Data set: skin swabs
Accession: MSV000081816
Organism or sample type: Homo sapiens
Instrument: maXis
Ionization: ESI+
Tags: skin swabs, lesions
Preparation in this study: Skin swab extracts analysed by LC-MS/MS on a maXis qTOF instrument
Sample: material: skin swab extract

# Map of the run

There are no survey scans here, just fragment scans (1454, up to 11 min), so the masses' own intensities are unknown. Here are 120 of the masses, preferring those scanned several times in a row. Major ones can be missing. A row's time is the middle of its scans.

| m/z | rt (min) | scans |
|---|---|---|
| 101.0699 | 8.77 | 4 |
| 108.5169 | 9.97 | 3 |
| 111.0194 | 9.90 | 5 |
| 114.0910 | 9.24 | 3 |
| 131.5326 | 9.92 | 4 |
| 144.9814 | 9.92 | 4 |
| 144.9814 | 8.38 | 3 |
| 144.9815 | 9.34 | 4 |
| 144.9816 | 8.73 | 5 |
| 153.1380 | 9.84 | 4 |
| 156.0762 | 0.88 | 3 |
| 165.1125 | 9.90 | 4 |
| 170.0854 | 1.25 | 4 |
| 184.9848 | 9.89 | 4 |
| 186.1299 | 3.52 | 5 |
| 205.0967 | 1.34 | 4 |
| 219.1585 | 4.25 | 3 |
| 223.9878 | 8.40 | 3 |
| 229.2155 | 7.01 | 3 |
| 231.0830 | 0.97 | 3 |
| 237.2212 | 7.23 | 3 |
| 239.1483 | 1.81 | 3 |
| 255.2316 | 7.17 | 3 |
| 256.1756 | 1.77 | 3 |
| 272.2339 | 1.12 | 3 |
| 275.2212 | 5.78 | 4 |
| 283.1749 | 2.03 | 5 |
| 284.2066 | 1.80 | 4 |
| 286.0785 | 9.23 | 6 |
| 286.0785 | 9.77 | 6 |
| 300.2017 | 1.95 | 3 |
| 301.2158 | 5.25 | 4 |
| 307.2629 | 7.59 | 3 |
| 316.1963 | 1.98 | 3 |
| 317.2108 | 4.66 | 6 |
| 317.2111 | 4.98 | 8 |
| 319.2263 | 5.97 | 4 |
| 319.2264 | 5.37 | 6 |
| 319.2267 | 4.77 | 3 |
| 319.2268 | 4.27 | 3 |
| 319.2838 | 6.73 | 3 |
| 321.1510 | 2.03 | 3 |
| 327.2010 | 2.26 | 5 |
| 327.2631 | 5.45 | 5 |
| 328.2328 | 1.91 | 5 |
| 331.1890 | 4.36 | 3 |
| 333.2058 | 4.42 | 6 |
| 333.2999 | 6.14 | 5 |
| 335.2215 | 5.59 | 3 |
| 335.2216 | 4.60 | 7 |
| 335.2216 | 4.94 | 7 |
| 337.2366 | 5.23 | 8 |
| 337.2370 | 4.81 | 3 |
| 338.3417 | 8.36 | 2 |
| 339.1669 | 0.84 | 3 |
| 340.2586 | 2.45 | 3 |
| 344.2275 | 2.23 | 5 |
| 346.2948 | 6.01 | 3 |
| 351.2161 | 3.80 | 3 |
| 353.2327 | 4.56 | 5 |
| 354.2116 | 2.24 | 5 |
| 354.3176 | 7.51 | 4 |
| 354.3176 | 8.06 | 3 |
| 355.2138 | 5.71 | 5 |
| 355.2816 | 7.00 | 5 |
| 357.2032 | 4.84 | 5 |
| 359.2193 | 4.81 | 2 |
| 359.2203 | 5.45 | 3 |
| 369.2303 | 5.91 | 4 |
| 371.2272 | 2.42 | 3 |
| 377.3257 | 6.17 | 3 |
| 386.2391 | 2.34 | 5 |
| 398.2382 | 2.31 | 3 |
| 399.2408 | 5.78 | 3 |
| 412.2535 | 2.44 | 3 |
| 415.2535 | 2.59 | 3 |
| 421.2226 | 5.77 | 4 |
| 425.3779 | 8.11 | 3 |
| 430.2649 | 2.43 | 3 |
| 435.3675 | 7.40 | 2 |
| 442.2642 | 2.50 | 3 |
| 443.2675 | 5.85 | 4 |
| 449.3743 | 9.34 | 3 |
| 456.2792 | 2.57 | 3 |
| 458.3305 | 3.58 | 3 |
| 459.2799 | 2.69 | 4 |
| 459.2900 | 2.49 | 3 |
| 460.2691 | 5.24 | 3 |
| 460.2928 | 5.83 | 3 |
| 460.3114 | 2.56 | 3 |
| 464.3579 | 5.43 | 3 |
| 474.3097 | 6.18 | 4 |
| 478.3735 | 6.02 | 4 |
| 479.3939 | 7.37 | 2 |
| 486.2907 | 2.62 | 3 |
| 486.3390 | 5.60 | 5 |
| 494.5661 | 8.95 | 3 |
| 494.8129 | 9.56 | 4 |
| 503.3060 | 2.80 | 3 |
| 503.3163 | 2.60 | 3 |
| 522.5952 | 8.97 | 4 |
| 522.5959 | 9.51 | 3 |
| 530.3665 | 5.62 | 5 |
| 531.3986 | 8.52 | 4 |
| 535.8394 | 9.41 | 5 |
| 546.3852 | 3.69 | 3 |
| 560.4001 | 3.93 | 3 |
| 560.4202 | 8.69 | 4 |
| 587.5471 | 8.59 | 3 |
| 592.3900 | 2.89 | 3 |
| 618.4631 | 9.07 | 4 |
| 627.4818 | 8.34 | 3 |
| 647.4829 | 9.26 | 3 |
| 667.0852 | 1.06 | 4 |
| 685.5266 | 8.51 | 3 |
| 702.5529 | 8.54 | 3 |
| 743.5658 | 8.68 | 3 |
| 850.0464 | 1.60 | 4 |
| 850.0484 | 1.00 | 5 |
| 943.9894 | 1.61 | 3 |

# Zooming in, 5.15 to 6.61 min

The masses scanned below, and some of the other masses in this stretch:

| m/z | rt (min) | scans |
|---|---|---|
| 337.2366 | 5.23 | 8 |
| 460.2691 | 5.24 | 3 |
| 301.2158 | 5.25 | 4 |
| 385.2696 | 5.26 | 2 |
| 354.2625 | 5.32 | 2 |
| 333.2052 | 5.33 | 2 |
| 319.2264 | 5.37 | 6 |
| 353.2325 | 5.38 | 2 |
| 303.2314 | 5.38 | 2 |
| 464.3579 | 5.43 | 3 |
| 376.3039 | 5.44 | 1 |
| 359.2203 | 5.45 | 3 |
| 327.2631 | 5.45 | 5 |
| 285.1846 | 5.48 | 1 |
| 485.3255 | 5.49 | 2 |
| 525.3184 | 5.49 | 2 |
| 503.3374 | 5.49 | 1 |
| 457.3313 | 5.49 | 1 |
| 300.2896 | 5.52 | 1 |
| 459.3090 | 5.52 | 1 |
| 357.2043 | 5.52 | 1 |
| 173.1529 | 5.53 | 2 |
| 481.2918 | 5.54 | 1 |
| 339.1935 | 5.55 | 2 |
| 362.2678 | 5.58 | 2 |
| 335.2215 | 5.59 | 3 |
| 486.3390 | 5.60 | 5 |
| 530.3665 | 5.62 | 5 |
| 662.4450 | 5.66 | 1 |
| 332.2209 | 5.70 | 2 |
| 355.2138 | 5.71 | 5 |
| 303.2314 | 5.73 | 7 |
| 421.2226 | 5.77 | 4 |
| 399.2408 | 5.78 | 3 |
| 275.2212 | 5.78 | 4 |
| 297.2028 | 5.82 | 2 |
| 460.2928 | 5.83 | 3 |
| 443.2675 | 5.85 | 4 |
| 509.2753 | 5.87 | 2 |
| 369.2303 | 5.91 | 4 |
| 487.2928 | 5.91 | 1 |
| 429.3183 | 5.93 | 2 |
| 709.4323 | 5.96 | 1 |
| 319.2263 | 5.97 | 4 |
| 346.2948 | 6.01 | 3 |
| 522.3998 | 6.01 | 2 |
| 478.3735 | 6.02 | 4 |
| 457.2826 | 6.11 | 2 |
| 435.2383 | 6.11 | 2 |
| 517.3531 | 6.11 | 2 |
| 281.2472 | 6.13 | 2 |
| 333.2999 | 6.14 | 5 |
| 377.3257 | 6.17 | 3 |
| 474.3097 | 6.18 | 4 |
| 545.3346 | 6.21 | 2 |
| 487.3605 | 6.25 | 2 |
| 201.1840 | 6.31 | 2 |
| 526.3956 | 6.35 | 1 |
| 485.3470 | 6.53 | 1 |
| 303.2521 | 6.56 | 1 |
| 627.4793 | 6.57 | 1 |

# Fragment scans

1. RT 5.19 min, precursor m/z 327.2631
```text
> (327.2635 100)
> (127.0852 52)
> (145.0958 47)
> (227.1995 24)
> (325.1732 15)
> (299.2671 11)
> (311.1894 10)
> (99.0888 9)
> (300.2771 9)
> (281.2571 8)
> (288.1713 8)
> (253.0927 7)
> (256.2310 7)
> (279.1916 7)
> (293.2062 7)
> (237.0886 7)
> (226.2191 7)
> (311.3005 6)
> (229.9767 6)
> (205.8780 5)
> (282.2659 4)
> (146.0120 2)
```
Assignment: Ion formula probably C18H35N2O3+. A better scan would help confirm this. (p = 0.79)

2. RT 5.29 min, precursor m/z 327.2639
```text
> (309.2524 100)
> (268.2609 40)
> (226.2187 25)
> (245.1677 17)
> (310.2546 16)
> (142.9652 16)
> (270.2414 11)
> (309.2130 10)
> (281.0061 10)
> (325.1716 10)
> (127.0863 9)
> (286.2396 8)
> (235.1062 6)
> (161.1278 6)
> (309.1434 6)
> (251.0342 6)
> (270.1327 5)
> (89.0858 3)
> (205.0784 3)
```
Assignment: Assigned ions: 309.2524 C18H33N2O2+, 286.2396 C16H32NO3+, 270.2414 C16H32NO2+, 268.2609 C17H34NO+, 226.2187 C14H28NO+, 127.0863 C6H11N2O+. Ion formula probably C18H35N2O3+. (p = 0.81)

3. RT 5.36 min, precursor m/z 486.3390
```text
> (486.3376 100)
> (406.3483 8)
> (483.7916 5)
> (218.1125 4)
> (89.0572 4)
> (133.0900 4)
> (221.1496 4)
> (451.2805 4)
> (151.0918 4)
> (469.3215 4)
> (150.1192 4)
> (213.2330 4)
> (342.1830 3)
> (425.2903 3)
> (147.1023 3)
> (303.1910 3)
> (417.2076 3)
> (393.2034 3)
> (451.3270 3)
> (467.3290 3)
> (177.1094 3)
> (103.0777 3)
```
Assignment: Ion formula probably C24H49NNaO7+. Another ion of the same compound would help confirm this.

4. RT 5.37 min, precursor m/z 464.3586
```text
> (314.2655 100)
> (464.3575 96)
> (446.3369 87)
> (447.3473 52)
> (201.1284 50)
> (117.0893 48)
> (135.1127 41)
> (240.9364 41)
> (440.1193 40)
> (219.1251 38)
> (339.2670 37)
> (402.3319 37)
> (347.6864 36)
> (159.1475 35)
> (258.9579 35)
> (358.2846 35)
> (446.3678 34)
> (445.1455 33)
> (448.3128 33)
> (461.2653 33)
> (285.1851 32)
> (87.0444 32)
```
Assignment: Ion formula C24H50NO7+; adduct and structure open. A better scan would help confirm this. Much of the strong signal is not assigned to this ion.

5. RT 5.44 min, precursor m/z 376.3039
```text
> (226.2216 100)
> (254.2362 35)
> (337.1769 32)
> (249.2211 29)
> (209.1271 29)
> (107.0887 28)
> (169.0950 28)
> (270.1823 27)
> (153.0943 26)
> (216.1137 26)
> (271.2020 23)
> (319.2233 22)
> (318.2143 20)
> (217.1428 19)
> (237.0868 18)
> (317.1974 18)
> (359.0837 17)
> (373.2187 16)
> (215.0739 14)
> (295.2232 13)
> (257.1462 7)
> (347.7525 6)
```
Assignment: Ion formula probably C20H42NO5+. A better scan would help confirm this.

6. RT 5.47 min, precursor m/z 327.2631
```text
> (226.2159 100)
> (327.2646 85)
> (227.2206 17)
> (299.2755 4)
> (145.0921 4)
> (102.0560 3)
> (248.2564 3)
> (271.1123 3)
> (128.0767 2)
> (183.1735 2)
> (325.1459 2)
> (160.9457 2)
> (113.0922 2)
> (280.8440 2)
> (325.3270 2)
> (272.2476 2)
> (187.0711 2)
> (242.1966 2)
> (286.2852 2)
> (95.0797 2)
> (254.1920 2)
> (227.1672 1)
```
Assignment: Ion formula probably C18H35N2O3+. A better scan would help confirm this. (p = 0.73)

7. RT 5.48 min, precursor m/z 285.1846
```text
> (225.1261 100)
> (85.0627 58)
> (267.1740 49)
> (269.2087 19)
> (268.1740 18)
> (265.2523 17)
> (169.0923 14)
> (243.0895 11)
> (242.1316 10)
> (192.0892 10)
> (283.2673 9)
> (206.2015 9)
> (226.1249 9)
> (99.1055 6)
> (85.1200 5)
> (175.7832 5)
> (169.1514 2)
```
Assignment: C19H25O2+; most likely C19H24O2 as [M+H]+. No structure assigned. A better scan would help confirm this. (p = 0.82).
Chance of each structure for C19H24O2 [M+H]+: Methyltrienolone, CC1(O)CCC2C3CCC4=CC(=O)CCC4=C3C=CC21C 35%; CC1(O)CCC2C3CCC4=CCC(=O)CC4=C3C=CC21C 9%; CC1CC2C3CCC4=CC(=O)CCC4=C3C=CC2(C)C1O 5%; not listed 51%

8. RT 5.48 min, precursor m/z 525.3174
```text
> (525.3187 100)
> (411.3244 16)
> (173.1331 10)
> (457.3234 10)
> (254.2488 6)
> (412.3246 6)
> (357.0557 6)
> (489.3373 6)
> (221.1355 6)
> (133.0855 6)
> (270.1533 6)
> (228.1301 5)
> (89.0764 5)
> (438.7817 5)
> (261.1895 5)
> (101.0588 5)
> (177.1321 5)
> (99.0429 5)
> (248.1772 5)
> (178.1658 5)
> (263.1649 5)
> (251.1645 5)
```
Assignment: Ion formula probably C30H46NaO6+. Another ion of the same compound would help confirm this. (p = 0.85)

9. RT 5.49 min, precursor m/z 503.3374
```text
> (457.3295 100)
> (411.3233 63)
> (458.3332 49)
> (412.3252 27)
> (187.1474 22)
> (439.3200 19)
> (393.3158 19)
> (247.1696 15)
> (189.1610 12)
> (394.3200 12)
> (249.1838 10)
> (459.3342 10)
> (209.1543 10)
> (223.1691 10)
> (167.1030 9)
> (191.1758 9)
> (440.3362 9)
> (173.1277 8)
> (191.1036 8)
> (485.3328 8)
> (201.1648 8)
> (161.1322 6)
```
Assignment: Fragment formulas: 457.3295 C29H45O4+, 411.3233 C28H43O2+, 187.1474 C14H19+. C30H47O6+; most likely C30H46O6 as [M+H]+. No structure assigned. (p = 0.85).
Chance of each structure for C30H46O6 [M+H]+: CC1(C)CCC2(C(=O)O)CCC3(C)C(=CCC4C(C)(CC(=O)O)C(C(C)(C)C(=O)O)CCC43C)C2C1 14%; Medicagenic acid, CC1(C)CCC2(C(=O)O)CCC3(C)C(=CCC4C5(C)CC(O)C(O)C(C)(C(=O)O)C5CCC43C)C2C1 8%; C=C(C)C1CCC2(C(=O)O)CCC3(C)C(CCC4C(C)(CC(=O)O)C(C(C)(C)C(=O)O)CCC43C)C12 4%; not listed 74%

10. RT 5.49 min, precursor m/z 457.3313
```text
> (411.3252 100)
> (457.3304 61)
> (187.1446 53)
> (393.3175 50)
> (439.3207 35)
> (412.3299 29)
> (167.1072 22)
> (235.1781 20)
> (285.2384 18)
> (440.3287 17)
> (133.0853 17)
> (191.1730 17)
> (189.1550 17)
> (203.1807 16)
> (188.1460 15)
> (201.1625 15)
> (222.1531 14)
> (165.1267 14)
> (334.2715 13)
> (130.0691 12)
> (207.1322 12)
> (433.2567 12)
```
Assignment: Fragments: 411.3252 C28H43O2+, 393.3175 C28H41O+. Ion formula C29H45O4+; adduct and structure open. (p = 0.94)

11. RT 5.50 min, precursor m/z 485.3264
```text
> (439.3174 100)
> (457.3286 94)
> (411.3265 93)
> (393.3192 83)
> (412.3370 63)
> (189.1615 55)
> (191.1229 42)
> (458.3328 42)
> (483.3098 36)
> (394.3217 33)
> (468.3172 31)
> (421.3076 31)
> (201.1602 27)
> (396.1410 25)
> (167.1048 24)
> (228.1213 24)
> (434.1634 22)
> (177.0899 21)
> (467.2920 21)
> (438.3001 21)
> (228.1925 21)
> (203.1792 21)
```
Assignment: Assigned ions: 457.3286 C29H45O4+, 439.3174 C29H43O3+. Ion formula C30H45O5+; adduct and structure open. (p = 0.97)

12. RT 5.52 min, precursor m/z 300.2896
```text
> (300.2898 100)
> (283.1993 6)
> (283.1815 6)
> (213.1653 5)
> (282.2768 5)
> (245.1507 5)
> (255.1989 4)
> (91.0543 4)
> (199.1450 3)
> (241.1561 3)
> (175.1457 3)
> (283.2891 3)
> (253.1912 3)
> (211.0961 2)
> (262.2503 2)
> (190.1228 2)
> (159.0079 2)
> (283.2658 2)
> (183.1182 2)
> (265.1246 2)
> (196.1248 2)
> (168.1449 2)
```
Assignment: Fragment formulas: 283.2658 C18H35O2+, 282.2768 C18H36NO+, 91.0543 C7H7+. Ion formula C18H38NO2+; adduct and structure open.

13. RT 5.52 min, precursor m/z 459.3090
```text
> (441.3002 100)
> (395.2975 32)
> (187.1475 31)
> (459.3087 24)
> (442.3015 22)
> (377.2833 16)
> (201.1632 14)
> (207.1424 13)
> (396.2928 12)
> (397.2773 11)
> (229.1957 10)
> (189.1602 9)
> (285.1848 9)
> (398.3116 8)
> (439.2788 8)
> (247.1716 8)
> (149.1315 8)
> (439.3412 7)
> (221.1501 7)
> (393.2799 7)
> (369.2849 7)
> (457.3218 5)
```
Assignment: Ion formula probably C28H43O5+. A better scan would help confirm this. (p = 0.78)

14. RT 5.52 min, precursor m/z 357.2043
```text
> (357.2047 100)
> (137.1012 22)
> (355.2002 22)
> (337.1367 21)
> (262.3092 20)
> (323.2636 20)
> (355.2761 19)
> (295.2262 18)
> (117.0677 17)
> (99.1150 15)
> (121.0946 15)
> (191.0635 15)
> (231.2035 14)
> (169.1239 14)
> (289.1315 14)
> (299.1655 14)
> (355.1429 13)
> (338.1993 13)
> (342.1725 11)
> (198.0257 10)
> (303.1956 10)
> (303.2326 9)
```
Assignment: Ion formula probably C20H30NaO4+. Another ion of the same compound would help confirm this. Much of the strong signal is not assigned to this ion.

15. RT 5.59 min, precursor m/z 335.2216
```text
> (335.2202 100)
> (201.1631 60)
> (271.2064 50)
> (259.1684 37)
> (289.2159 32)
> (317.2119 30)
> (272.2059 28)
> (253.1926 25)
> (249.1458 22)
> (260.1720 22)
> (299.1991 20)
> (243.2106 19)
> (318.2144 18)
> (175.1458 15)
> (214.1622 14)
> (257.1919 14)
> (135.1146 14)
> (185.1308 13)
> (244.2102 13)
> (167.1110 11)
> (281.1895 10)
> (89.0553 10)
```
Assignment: Peaks explained: 317.2119 C20H29O3+, 289.2159 C19H29O2+, 271.2064 C19H27O+, 259.1684 C17H23O2+, 253.1926 C19H25+, 201.1631 C15H21+. Ion formula C20H31O4+; adduct and structure open. (p = 0.99)

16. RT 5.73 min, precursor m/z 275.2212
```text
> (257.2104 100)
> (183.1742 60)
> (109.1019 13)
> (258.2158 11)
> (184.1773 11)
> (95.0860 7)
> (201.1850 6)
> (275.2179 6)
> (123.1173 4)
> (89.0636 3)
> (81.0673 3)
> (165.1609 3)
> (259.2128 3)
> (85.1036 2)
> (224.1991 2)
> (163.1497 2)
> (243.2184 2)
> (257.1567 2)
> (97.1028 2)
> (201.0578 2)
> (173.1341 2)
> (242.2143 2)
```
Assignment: Fragments: 257.2104 C15H29O3+, 183.1742 C12H23O+, 109.1019 C8H13+. [M+H]+ of MG 12:0, C15H30O4. (p = 0.92)

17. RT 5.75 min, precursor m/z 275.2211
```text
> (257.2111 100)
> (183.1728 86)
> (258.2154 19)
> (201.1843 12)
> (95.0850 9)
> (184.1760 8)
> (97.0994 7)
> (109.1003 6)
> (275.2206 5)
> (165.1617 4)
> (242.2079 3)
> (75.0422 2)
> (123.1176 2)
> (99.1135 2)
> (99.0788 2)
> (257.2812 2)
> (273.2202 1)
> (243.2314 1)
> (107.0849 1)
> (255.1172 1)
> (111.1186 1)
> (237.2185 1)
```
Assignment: Fragments: 257.2111 C15H29O3+, 201.1843 C12H25O2+, 183.1728 C12H23O+, 95.0850 C7H11+. [M+H]+ of MG 12:0, C15H30O4. (p = 0.92)

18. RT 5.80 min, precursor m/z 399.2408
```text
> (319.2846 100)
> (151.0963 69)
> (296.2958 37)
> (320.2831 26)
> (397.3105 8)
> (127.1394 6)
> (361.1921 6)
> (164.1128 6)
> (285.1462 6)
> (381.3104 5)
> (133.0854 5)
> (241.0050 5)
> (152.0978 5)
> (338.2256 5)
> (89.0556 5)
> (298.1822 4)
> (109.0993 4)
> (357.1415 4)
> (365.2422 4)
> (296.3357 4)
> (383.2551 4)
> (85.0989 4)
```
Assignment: Peaks explained: 319.2846 C18H39O4+, 151.0963 C6H15O4+, 133.0854 C6H13O3+. C18H39O7S+; most likely C18H38O7S as [M+H]+. No structure assigned. (p = 0.92). Class: Organic sulfuric acids and derivatives.
Chance of each structure for C18H38O7S [M+H]+: 2-[2-(2-dodecoxyethoxy)ethoxy]ethyl hydrogen sulfate, CCCCCCCCCCCCOCCOCCOCCOS(=O)(=O)O 50%; not listed 50%

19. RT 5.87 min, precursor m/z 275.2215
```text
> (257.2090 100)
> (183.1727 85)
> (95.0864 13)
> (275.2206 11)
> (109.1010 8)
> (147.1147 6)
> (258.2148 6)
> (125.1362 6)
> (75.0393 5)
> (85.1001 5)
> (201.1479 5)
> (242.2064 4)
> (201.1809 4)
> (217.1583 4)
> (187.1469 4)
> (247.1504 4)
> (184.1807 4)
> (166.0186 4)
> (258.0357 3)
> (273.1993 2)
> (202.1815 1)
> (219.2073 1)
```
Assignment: Fragments: 257.2090 C15H29O3+, 201.1479 C11H21O3+, 183.1727 C12H23O+, 109.1010 C8H13+, 95.0864 C7H11+, 85.1001 C6H13+. [M+H]+ of MG 12:0, C15H30O4. (p = 0.90)

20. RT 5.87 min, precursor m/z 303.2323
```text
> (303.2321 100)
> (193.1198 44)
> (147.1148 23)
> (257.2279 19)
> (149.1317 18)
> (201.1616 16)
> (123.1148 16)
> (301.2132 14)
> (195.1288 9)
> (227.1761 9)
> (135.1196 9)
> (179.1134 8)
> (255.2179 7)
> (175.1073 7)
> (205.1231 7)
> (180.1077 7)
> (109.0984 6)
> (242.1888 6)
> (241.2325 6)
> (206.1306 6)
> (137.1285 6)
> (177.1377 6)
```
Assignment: Fragments: 257.2279 C19H29+, 193.1198 C12H17O2+, 149.1317 C11H17+, 147.1148 C11H15+. Ion formula C20H31O2+; adduct and structure open. (p = 0.92).
Chance of each structure for C20H30O2 [M+H]+: (5xi,9xi,13alpha)-Pimara-7,15-dien-18-oic acid, C=CC1(C)CCC2C(=CCC3C(C)(C(=O)O)CCCC23C)C1 38%; not listed 62%

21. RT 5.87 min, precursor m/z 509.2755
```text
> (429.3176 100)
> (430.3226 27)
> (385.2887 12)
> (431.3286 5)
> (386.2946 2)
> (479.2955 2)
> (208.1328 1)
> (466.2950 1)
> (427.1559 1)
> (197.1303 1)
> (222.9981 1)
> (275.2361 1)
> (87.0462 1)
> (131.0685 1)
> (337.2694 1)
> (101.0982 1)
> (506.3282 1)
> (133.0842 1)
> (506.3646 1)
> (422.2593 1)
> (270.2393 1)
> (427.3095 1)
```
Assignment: Fragment formulas: 429.3176 C22H46NaO6+, 385.2887 C20H42NaO5+. C22H46NaO9S+; most likely C22H46O9S as [M+Na]+. No structure assigned. (p = 0.93). Class: Organic sulfuric acids and derivatives.
Chance of each structure for C22H46O9S [M+Na]+: C12-alkyl-5-ethoxy-sulfate, CCCCCCCCCCCCOCCOCCOCCOCCOCCOS(=O)(=O)O 43%; not listed 57%

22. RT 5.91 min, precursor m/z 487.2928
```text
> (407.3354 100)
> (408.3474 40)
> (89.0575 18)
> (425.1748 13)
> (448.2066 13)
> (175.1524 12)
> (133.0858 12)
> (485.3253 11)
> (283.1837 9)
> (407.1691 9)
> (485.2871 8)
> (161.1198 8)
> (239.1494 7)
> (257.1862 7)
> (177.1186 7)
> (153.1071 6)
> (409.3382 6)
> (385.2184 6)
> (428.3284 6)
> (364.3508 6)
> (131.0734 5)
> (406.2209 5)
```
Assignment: Elutes with scan 21, and the two masses fit one molecule, C22H46O9S, as [M+Na]+ there and [M+H]+ here. Likely C12-alkyl-5-ethoxy-sulfate, CCCCCCCCCCCCOCCOCCOCCOCCOCCOS(=O)(=O)O or a close isomer (C22H46O9S, [M+H]+). (p = 0.70) Class: Organic sulfuric acids and derivatives. A better scan would help confirm this.

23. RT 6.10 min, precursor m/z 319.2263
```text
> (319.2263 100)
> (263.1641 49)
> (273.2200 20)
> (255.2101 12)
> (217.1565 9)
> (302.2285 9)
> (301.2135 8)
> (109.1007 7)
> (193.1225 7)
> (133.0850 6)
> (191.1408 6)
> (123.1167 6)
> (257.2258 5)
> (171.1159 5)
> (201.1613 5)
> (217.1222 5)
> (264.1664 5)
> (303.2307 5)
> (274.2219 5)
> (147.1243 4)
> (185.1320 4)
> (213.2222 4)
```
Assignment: Peaks explained: 301.2135 C20H29O2+, 273.2200 C19H29O+, 263.1641 C16H23O3+, 255.2101 C19H27+, 217.1565 C15H21O+, 109.1007 C8H13+. Ion formula C20H31O3+; adduct and structure open. (p = 1.00)

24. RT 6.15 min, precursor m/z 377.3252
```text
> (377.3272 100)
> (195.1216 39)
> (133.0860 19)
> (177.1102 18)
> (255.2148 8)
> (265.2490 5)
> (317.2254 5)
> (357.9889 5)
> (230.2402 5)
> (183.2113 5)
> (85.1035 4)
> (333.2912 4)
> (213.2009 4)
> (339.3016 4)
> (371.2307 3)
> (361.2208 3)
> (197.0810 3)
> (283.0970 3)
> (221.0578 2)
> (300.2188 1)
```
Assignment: Assigned ions: 195.1216 C8H19O5+, 183.2113 C13H27+. C21H45O5+; most likely C21H44O5 as [M+H]+. No structure assigned. (p = 0.91).
Chance of each structure for C21H44O5 [M+H]+: 2-[2-[2-(2-tridecoxyethoxy)ethoxy]ethoxy]ethanol, CCCCCCCCCCCCCOCCOCCOCCOCCO 46%; 2-[2-[2-(2-tridecan-6-yloxyethoxy)ethoxy]ethoxy]ethanol, CCCCCCCC(CCCCC)OCCOCCOCCOCCO 4%; 2-[2-[2-(2-tridecan-5-yloxyethoxy)ethoxy]ethoxy]ethanol, CCCCCCCCC(CCCC)OCCOCCOCCOCCO 3%; not listed 47%

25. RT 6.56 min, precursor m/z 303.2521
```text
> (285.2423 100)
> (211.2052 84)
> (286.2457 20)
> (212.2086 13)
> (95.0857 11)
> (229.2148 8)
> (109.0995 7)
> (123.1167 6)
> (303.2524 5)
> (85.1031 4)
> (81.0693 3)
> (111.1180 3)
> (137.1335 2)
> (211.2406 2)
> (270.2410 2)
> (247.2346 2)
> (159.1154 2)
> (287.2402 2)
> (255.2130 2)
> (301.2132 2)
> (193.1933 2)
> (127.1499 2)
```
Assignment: Losses: H2O (water) to 285.2423. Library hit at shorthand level: MG 14:0 | C17H34O4 | [M+H]+. Compound class: monoacylglycerol.

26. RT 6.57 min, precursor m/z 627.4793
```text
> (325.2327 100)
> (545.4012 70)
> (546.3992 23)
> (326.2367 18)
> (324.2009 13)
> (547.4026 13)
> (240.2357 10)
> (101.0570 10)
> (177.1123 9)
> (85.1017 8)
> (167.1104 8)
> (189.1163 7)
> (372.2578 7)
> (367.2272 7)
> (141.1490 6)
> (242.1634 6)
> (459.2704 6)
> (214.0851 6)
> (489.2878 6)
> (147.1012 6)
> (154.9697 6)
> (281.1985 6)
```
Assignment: Comes out with scan 25, and the two masses fit one molecule, C17H34O4, as [M+H]+ there and [2M+Na]+ here. Tentatively the lipid MG 14:0 (C17H34O4, [2M+Na]+). Another ion of the same compound would help confirm this. (p = 0.51)

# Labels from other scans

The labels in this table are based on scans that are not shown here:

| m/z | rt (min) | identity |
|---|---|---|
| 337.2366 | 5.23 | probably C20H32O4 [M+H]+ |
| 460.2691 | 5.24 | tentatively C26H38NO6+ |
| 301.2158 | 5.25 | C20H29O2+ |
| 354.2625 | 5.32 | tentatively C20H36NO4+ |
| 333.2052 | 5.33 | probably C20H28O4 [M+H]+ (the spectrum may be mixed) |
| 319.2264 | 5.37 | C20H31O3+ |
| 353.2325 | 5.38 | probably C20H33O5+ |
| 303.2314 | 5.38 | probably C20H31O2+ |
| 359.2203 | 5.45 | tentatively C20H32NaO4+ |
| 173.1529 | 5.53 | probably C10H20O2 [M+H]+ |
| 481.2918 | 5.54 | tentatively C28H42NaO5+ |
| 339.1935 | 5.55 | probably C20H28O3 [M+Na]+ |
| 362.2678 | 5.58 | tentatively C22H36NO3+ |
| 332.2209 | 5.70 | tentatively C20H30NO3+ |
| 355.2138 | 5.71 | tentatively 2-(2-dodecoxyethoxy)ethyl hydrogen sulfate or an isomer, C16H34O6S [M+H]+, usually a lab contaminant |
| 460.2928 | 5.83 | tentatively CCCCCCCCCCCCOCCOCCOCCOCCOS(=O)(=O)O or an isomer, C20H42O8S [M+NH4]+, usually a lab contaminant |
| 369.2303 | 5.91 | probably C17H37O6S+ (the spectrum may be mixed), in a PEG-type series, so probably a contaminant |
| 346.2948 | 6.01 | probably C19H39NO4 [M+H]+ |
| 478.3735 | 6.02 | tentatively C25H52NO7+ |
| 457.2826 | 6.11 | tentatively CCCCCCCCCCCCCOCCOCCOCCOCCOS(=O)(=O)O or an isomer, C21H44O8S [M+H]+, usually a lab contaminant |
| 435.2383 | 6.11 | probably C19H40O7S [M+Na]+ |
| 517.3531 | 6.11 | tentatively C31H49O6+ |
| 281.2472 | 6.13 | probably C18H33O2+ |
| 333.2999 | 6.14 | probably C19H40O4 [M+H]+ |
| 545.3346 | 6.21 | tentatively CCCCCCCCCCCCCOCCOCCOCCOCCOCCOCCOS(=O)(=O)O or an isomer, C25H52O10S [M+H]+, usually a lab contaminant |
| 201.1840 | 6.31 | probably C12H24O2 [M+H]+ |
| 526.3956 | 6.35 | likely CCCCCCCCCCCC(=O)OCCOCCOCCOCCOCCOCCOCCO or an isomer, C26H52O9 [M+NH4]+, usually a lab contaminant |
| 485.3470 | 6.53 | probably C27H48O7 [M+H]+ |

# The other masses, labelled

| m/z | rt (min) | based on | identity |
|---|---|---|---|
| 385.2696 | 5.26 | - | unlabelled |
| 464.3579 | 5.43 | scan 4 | probably C24H50NO7+ (the spectrum may be mixed) |
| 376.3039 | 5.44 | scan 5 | tentatively C20H42NO5+ |
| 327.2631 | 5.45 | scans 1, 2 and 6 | tentatively C18H35N2O3+ |
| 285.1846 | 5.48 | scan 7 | probably C19H24O2 [M+H]+ |
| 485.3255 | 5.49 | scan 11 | C30H45O5+ |
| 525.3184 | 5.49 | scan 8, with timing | probably [M+Na]+ of the molecule that gives 503.3374 (C30H46O6) |
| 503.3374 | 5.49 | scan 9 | probably C30H46O6 [M+H]+ |
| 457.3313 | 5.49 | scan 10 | C29H45O4+ |
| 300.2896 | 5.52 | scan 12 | probably C18H38NO2+ |
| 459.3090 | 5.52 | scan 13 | tentatively C28H43O5+ |
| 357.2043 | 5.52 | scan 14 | tentatively C20H30NaO4+ (the spectrum may be mixed) |
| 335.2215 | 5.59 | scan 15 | C20H31O4+ |
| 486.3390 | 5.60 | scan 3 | tentatively C24H49NNaO7+ |
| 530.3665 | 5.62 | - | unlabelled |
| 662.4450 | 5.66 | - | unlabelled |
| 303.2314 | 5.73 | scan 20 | C20H31O2+ |
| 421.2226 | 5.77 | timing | probably [M+Na]+ of the molecule that gives 399.2408 (C18H38O7S) |
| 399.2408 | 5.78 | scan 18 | probably C18H38O7S [M+H]+ |
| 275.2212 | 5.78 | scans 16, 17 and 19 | MG 12:0, C15H30O4 [M+H]+ |
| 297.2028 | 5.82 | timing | probably [M+Na]+ of the molecule that gives 275.2212 (MG 12:0) |
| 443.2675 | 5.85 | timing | probably [M+H]+ of the molecule that gives 460.2928 (tentatively CCCCCCCCCCCCOCCOCCOCCOCCOS(=O)(=O)O or an isomer), usually a lab contaminant |
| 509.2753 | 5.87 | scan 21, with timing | probably [M+Na]+ of the molecule that gives 487.2928 (likely C12-alkyl-5-ethoxy-sulfate or an isomer), usually a lab contaminant |
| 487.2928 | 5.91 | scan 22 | likely C12-alkyl-5-ethoxy-sulfate or an isomer, C22H46O9S [M+H]+, usually a lab contaminant |
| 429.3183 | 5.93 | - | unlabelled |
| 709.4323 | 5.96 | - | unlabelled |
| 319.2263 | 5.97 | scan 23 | C20H31O3+ |
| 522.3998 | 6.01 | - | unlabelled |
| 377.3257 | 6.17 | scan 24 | probably C21H44O5 [M+H]+ |
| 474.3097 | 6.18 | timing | probably [M+NH4]+ of the molecule that gives 457.2826 (tentatively CCCCCCCCCCCCCOCCOCCOCCOCCOS(=O)(=O)O or an isomer), usually a lab contaminant |
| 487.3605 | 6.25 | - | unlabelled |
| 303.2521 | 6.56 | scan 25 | putatively MG 14:0, C17H34O4 [M+H]+ |
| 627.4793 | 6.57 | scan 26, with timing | probably [2M+Na]+ of the molecule that gives 303.2521 (putatively MG 14:0) |

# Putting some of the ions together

- At 5.49 min, 2 masses probably come from one molecule, C30H46O6: 503.3374 [M+H]+ and 525.3184 [M+Na]+.
- At 5.78 min, 2 masses probably come from one molecule, C18H38O7S: 399.2408 [M+H]+ and 421.2226 [M+Na]+.
- At 5.78 min, 2 masses probably come from one molecule, MG 12:0 (C15H30O4): 275.2212 [M+H]+ and 297.2028 [M+Na]+.
- At 5.83 min, 2 masses probably come from one molecule, tentatively CCCCCCCCCCCCOCCOCCOCCOCCOS(=O)(=O)O or an isomer (C20H42O8S), usually a lab contaminant: 460.2928 [M+NH4]+ and 443.2675 [M+H]+.
- At 5.91 min, 2 masses probably come from one molecule, likely C12-alkyl-5-ethoxy-sulfate or an isomer (C22H46O9S), usually a lab contaminant: 487.2928 [M+H]+ and 509.2753 [M+Na]+.
- At 6.11 min, 2 masses probably come from one molecule, tentatively CCCCCCCCCCCCCOCCOCCOCCOCCOS(=O)(=O)O or an isomer (C21H44O8S), usually a lab contaminant: 457.2826 [M+H]+ and 474.3097 [M+NH4]+.
- At 6.56 min, 2 masses probably come from one molecule, putatively MG 14:0 (C17H34O4): 303.2521 [M+H]+ and 627.4793 [2M+Na]+.